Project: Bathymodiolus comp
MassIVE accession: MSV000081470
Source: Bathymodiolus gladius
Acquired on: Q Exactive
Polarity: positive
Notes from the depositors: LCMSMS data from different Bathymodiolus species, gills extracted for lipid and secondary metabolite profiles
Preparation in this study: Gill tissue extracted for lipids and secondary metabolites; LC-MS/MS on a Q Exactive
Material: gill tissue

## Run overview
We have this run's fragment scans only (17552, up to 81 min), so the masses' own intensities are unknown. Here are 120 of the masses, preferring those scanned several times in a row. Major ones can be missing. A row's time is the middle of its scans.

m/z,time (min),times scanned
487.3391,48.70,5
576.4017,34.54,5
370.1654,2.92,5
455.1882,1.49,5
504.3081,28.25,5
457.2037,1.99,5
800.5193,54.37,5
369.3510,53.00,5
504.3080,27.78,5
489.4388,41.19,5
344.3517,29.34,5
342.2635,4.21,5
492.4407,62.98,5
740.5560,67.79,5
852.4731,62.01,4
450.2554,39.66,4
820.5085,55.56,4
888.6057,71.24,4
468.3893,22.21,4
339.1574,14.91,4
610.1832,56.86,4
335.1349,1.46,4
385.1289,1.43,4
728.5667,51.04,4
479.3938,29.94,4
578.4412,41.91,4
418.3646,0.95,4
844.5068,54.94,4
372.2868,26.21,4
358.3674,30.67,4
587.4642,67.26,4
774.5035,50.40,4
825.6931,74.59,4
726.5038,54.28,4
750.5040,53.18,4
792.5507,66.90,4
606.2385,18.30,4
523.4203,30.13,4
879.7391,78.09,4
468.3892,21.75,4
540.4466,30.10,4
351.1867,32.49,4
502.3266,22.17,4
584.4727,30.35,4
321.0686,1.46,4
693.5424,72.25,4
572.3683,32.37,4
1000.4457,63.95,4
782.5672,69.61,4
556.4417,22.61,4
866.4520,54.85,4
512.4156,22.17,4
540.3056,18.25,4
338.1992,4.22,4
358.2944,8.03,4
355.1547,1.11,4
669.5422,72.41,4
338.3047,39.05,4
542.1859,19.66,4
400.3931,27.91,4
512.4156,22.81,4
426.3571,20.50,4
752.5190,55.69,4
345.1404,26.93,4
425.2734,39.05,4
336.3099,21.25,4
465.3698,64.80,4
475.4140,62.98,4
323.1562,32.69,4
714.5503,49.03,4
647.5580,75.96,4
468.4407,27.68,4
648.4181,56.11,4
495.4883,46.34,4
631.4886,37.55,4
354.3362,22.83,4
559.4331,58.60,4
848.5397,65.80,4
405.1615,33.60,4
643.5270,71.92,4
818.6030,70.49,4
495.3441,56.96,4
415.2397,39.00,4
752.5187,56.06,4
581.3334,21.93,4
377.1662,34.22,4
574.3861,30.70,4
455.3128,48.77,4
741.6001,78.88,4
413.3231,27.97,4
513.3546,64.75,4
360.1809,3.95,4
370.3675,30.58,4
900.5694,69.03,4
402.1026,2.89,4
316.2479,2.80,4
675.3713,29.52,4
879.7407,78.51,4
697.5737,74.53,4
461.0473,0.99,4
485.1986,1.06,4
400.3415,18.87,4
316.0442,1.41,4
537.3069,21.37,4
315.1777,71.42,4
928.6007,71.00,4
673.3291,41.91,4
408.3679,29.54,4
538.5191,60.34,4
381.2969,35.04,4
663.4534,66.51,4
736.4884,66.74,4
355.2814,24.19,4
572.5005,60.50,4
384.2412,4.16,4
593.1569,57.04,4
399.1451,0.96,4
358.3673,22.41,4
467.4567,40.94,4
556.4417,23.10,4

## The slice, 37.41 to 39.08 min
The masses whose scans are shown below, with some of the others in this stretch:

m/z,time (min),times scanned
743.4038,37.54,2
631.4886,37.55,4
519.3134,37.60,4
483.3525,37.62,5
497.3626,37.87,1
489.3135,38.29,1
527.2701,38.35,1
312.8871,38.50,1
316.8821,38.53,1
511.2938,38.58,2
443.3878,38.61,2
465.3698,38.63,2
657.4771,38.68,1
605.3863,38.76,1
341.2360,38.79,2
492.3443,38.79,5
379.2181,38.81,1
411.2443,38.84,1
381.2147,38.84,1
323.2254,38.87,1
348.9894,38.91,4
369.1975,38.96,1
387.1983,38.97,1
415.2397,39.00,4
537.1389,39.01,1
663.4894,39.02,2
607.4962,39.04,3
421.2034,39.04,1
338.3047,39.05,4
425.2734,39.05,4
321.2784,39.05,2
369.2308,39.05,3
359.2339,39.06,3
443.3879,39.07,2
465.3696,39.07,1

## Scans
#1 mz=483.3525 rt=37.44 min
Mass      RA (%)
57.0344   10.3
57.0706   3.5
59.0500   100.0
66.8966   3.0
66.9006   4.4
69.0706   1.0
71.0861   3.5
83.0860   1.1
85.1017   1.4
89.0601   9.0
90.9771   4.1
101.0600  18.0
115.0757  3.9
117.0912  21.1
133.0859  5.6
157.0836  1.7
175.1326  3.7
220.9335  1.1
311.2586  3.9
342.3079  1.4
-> Likely PPG (8), CC(O)COC(C)COC(C)COC(C)COC(C)COC(C)COC(C)COC(C)CO or a close isomer (C24H50O9, [M+H]+). (p = 0.80). Class: Organooxygen compounds.
Candidates for C24H50O9 [M+H]+, with the chance of each:
23% PPG (8), CC(O)COC(C)COC(C)COC(C)COC(C)COC(C)COC(C)COC(C)CO
13% CC(O)COC(C)COC(C)COC(C)COCC(C)OCC(C)OCC(C)OCC(C)O
64% none of these
Annotated peaks:
133.0859 C6H13O3+
117.0912 C6H13O2+
101.0600 C5H9O2+
89.0601 C4H9O2+
59.0500 C3H7O+
57.0344 C3H5O+

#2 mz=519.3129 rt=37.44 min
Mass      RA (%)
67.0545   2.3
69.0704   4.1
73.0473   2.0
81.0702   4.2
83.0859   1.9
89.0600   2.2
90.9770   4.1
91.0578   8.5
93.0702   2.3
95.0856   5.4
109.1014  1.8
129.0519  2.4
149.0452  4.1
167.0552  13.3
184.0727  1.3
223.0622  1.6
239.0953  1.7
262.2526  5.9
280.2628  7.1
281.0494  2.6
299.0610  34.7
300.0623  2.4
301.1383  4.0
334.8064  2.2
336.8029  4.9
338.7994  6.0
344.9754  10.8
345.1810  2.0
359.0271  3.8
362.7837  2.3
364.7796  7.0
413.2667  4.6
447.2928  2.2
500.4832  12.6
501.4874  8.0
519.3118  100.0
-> Reads as siloxane background ion. This scan alone may not settle the call. (p = 0.93)

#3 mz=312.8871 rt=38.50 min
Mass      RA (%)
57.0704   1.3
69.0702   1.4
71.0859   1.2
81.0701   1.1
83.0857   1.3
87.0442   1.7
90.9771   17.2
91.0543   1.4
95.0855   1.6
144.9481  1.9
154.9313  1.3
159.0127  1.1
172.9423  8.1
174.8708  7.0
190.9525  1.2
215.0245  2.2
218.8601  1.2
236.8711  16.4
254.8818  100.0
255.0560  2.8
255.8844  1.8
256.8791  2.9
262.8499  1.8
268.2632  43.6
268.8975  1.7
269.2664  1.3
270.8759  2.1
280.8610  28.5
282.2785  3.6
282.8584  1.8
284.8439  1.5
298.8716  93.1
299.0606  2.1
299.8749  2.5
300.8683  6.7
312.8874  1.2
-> Reads as inorganic or metal-containing ion. (p = 0.80)

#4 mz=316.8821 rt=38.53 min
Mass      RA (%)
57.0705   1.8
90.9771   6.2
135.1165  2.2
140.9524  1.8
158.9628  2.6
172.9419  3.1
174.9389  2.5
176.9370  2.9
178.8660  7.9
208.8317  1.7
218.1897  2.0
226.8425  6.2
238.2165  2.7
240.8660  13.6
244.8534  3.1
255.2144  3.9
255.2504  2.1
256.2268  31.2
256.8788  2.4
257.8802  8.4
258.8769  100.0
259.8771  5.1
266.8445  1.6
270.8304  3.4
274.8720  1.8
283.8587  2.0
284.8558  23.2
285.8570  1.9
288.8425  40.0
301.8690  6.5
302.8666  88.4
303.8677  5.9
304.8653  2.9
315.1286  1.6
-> Reads as inorganic or metal-containing ion. (p = 0.80)

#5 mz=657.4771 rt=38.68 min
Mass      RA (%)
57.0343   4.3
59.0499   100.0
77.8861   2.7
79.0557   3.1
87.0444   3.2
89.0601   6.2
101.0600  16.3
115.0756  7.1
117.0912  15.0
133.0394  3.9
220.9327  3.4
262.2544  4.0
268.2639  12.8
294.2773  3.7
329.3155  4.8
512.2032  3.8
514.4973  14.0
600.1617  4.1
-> [M+H]+ of C33H68O12, probably PPG (11), CC(O)COC(C)COC(C)COC(C)COC(C)COC(C)COC(C)COC(C)COC(C)COC(C)COC(C)CO. (p = 0.89). Class: Organooxygen compounds.
Candidates for C33H68O12 [M+H]+, with the chance of each:
89% PPG (11), CC(O)COC(C)COC(C)COC(C)COC(C)COC(C)COC(C)COC(C)COC(C)COC(C)COC(C)CO
11% none of these
Annotated peaks:
117.0912 C6H13O2+
115.0756 C6H11O2+
101.0600 C5H9O2+
89.0601 C4H9O2+ (piece *COC(C)CO)
59.0499 C3H7O+
57.0343 C3H5O+

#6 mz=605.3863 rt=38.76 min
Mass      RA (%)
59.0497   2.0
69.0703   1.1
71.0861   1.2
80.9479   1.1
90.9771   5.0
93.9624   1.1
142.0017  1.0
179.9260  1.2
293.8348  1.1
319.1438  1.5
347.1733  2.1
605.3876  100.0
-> Fragments with one fitting formula: 71.0861 C5H11+, 69.0703 C5H9+, 59.0497 C3H7O+.

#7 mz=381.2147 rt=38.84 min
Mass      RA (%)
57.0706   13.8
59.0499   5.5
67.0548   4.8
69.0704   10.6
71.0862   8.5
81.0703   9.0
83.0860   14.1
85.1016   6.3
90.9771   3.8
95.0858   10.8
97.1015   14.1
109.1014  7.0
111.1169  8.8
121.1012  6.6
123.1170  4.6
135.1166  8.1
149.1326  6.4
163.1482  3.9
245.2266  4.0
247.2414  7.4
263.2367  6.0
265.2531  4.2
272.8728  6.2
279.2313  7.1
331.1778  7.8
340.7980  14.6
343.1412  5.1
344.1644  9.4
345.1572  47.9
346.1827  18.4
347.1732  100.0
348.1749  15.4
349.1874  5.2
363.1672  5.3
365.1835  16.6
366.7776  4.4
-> Fragments with one fitting formula: 149.1326 C11H17+, 121.1012 C9H13+, 111.1169 C8H15+, 109.1014 C8H13+, 97.1015 C7H13+, 95.0858 C7H11+, 85.1016 C6H13+, 83.0860 C6H11+, 81.0703 C6H9+, 71.0862 C5H11+, 69.0704 C5H9+, 59.0499 C3H7O+.

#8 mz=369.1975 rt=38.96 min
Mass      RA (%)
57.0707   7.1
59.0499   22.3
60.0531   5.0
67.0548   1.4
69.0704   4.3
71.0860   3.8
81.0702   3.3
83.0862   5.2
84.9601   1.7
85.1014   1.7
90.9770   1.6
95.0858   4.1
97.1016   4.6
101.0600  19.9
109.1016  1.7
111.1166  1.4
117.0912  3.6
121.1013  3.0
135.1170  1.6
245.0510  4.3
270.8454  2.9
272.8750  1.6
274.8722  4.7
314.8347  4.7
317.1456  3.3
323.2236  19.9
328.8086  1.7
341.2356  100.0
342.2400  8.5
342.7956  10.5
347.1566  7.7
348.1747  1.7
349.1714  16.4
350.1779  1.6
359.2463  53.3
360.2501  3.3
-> Fragments with one fitting formula: 101.0600 C5H9O2+, 83.0862 C6H11+.

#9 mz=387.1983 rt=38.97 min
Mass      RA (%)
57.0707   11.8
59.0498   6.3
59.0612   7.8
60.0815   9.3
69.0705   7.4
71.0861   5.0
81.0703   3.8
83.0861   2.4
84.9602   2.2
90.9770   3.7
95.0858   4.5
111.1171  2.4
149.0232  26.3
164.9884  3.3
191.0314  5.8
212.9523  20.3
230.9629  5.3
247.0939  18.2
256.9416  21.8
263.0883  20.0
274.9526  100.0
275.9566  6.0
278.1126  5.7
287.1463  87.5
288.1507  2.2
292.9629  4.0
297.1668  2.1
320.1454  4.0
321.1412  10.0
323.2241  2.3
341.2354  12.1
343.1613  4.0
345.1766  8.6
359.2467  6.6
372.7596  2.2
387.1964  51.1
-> Fragments with one fitting formula: 71.0861 C5H11+, 69.0705 C5H9+, 60.0815 C3H10N+, 59.0498 C3H7O+.

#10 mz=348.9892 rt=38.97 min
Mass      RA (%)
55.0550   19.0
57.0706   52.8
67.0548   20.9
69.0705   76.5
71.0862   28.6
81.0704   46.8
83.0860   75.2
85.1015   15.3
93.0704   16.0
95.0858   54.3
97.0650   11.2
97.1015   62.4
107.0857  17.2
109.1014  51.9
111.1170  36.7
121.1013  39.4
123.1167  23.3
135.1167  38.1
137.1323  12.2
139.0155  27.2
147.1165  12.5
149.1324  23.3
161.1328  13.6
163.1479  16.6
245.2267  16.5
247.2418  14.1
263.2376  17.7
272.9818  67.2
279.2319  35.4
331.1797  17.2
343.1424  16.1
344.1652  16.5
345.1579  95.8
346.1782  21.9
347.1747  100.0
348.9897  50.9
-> Fragments with one fitting formula: 135.1167 C10H15+, 123.1167 C9H15+, 121.1013 C9H13+, 111.1170 C8H15+, 109.1014 C8H13+, 107.0857 C8H11+, 97.1015 C7H13+, 97.0650 C6H9O+, 95.0858 C7H11+, 93.0704 C7H9+, 85.1015 C6H13+, 83.0860 C6H11+, 81.0704 C6H9+, 71.0862 C5H11+, 69.0705 C5H9+, 67.0548 C5H7+.

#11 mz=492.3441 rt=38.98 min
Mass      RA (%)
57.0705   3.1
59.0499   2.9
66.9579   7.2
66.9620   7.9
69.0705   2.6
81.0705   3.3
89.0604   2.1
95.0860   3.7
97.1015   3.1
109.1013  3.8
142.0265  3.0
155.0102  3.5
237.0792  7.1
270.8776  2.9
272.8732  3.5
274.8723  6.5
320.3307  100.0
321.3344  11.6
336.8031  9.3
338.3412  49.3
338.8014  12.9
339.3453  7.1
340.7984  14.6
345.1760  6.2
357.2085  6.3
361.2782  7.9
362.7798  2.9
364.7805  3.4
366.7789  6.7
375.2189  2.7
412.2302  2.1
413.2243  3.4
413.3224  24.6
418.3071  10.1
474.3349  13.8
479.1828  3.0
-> Ion formula C25H51NO6P+; adduct and structure open. This scan alone may not settle the call.

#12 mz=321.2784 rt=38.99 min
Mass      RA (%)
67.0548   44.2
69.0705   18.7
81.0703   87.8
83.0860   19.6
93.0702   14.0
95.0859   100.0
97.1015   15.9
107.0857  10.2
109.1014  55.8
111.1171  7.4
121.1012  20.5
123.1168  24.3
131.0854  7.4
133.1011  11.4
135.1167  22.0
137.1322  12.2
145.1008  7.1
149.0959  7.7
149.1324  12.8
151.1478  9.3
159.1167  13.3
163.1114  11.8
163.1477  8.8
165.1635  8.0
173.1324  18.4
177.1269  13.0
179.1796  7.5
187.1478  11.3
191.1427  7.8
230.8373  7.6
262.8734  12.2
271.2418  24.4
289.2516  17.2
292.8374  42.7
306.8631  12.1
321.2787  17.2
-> Tentatively the lipid FA 20:2;O methyl ester (C21H38O3, [M+H-H2O]+). (p = 0.82).
Annotated peaks:
321.2787 C21H37O2+ (precursor)
271.2418 C20H31+
191.1427 C13H19O+
179.1796 C13H23+
173.1324 C13H17+
165.1635 C12H21+
163.1477 C12H19+
163.1114 C11H15O+
159.1167 C12H15+
151.1478 C11H19+
149.1324 C11H17+
149.0959 C10H13O+
145.1008 C11H13+
137.1322 C10H17+
135.1167 C10H15+
133.1011 C10H13+
131.0854 C10H11+
123.1168 C9H15+
121.1012 C9H13+
111.1171 C8H15+
109.1014 C8H13+
107.0857 C8H11+
97.1015 C7H13+
95.0859 C7H11+
93.0702 C7H9+
83.0860 C6H11+
81.0703 C6H9+
69.0705 C5H9+
67.0548 C5H7+

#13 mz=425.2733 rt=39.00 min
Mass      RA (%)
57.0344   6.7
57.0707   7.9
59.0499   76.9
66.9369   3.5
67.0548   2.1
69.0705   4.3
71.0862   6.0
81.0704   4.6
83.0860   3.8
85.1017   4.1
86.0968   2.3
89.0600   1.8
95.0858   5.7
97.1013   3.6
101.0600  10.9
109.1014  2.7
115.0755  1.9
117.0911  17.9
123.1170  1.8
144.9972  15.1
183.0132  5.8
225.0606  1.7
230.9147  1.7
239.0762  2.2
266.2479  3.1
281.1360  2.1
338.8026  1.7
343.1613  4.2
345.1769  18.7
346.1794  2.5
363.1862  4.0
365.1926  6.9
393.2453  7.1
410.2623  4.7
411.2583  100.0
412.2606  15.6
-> Fragments with one fitting formula: 117.0911 C6H13O2+, 101.0600 C5H9O2+, 95.0858 C7H11+, 71.0862 C5H11+.

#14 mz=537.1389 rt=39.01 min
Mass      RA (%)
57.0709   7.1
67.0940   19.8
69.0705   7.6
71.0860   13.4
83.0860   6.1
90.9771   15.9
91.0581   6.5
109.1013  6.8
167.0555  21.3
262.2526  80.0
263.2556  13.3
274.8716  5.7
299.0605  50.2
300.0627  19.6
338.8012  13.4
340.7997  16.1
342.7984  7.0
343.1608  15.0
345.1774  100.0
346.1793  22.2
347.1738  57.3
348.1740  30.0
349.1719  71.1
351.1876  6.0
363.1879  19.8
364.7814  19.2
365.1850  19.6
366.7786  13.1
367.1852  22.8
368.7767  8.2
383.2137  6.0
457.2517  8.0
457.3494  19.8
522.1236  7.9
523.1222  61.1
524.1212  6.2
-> Ion formula probably C28H25O11+. The call may need more than this one scan. Much of the strong signal is not assigned to this ion.

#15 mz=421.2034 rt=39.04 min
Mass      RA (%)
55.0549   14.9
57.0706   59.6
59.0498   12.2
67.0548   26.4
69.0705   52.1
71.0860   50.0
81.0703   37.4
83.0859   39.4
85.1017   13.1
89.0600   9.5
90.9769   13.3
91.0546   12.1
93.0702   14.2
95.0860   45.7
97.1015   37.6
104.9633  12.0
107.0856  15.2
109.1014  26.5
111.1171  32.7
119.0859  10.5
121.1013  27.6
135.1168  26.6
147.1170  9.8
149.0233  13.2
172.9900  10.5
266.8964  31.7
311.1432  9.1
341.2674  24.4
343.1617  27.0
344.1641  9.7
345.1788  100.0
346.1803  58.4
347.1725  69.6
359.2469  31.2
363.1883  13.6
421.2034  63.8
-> Fragments with one fitting formula: 149.0233 C8H5O3+, 147.1170 C11H15+, 135.1168 C10H15+, 121.1013 C9H13+, 119.0859 C9H11+, 111.1171 C8H15+, 109.1014 C8H13+, 107.0856 C8H11+, 97.1015 C7H13+, 95.0860 C7H11+, 93.0702 C7H9+, 91.0546 C7H7+, 89.0600 C4H9O2+, 85.1017 C6H13+, 83.0859 C6H11+, 81.0703 C6H9+, 71.0860 C5H11+, 69.0705 C5H9+, 67.0548 C5H7+, 59.0498 C3H7O+, 55.0549 C4H7+.

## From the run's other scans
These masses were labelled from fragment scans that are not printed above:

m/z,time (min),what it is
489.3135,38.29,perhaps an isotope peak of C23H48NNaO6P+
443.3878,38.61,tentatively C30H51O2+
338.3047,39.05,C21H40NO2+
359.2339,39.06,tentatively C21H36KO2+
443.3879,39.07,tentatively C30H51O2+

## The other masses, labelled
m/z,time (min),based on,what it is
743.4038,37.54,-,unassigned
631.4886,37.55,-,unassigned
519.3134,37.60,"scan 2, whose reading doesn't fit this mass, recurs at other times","unassigned (perhaps background, or a peak's tail)"
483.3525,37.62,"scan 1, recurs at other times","likely PPG (8) or an isomer, C24H50O9 [M+H]+, usually a lab contaminant (perhaps background, or a peak's tail)"
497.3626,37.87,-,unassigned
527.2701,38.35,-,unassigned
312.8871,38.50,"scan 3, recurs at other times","probably an inorganic or metal-containing ion (perhaps background, or a peak's tail)"
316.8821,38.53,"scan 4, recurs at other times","probably an inorganic or metal-containing ion (perhaps background, or a peak's tail)"
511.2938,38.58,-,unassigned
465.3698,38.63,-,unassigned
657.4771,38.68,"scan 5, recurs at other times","likely PPG (11), C33H68O12 [M+H]+, usually a lab contaminant (perhaps background, or a peak's tail)"
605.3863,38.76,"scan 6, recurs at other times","unassigned (perhaps background, or a peak's tail)"
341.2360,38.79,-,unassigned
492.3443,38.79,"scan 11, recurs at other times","probably C25H51NO6P+ (perhaps background, or a peak's tail)"
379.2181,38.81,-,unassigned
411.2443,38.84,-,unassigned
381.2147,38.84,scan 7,unassigned
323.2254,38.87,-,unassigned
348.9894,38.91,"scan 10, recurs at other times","unassigned (perhaps background, or a peak's tail)"
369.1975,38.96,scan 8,unassigned
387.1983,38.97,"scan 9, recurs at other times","unassigned (perhaps background, or a peak's tail)"
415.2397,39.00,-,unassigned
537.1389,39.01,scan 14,tentatively C28H25O11+ (the spectrum may be mixed)
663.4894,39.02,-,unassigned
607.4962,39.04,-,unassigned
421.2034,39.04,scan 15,unassigned
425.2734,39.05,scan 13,unassigned
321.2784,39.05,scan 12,"tentatively FA 20:2;O methyl ester, C21H38O3 [M+H-H2O]+"
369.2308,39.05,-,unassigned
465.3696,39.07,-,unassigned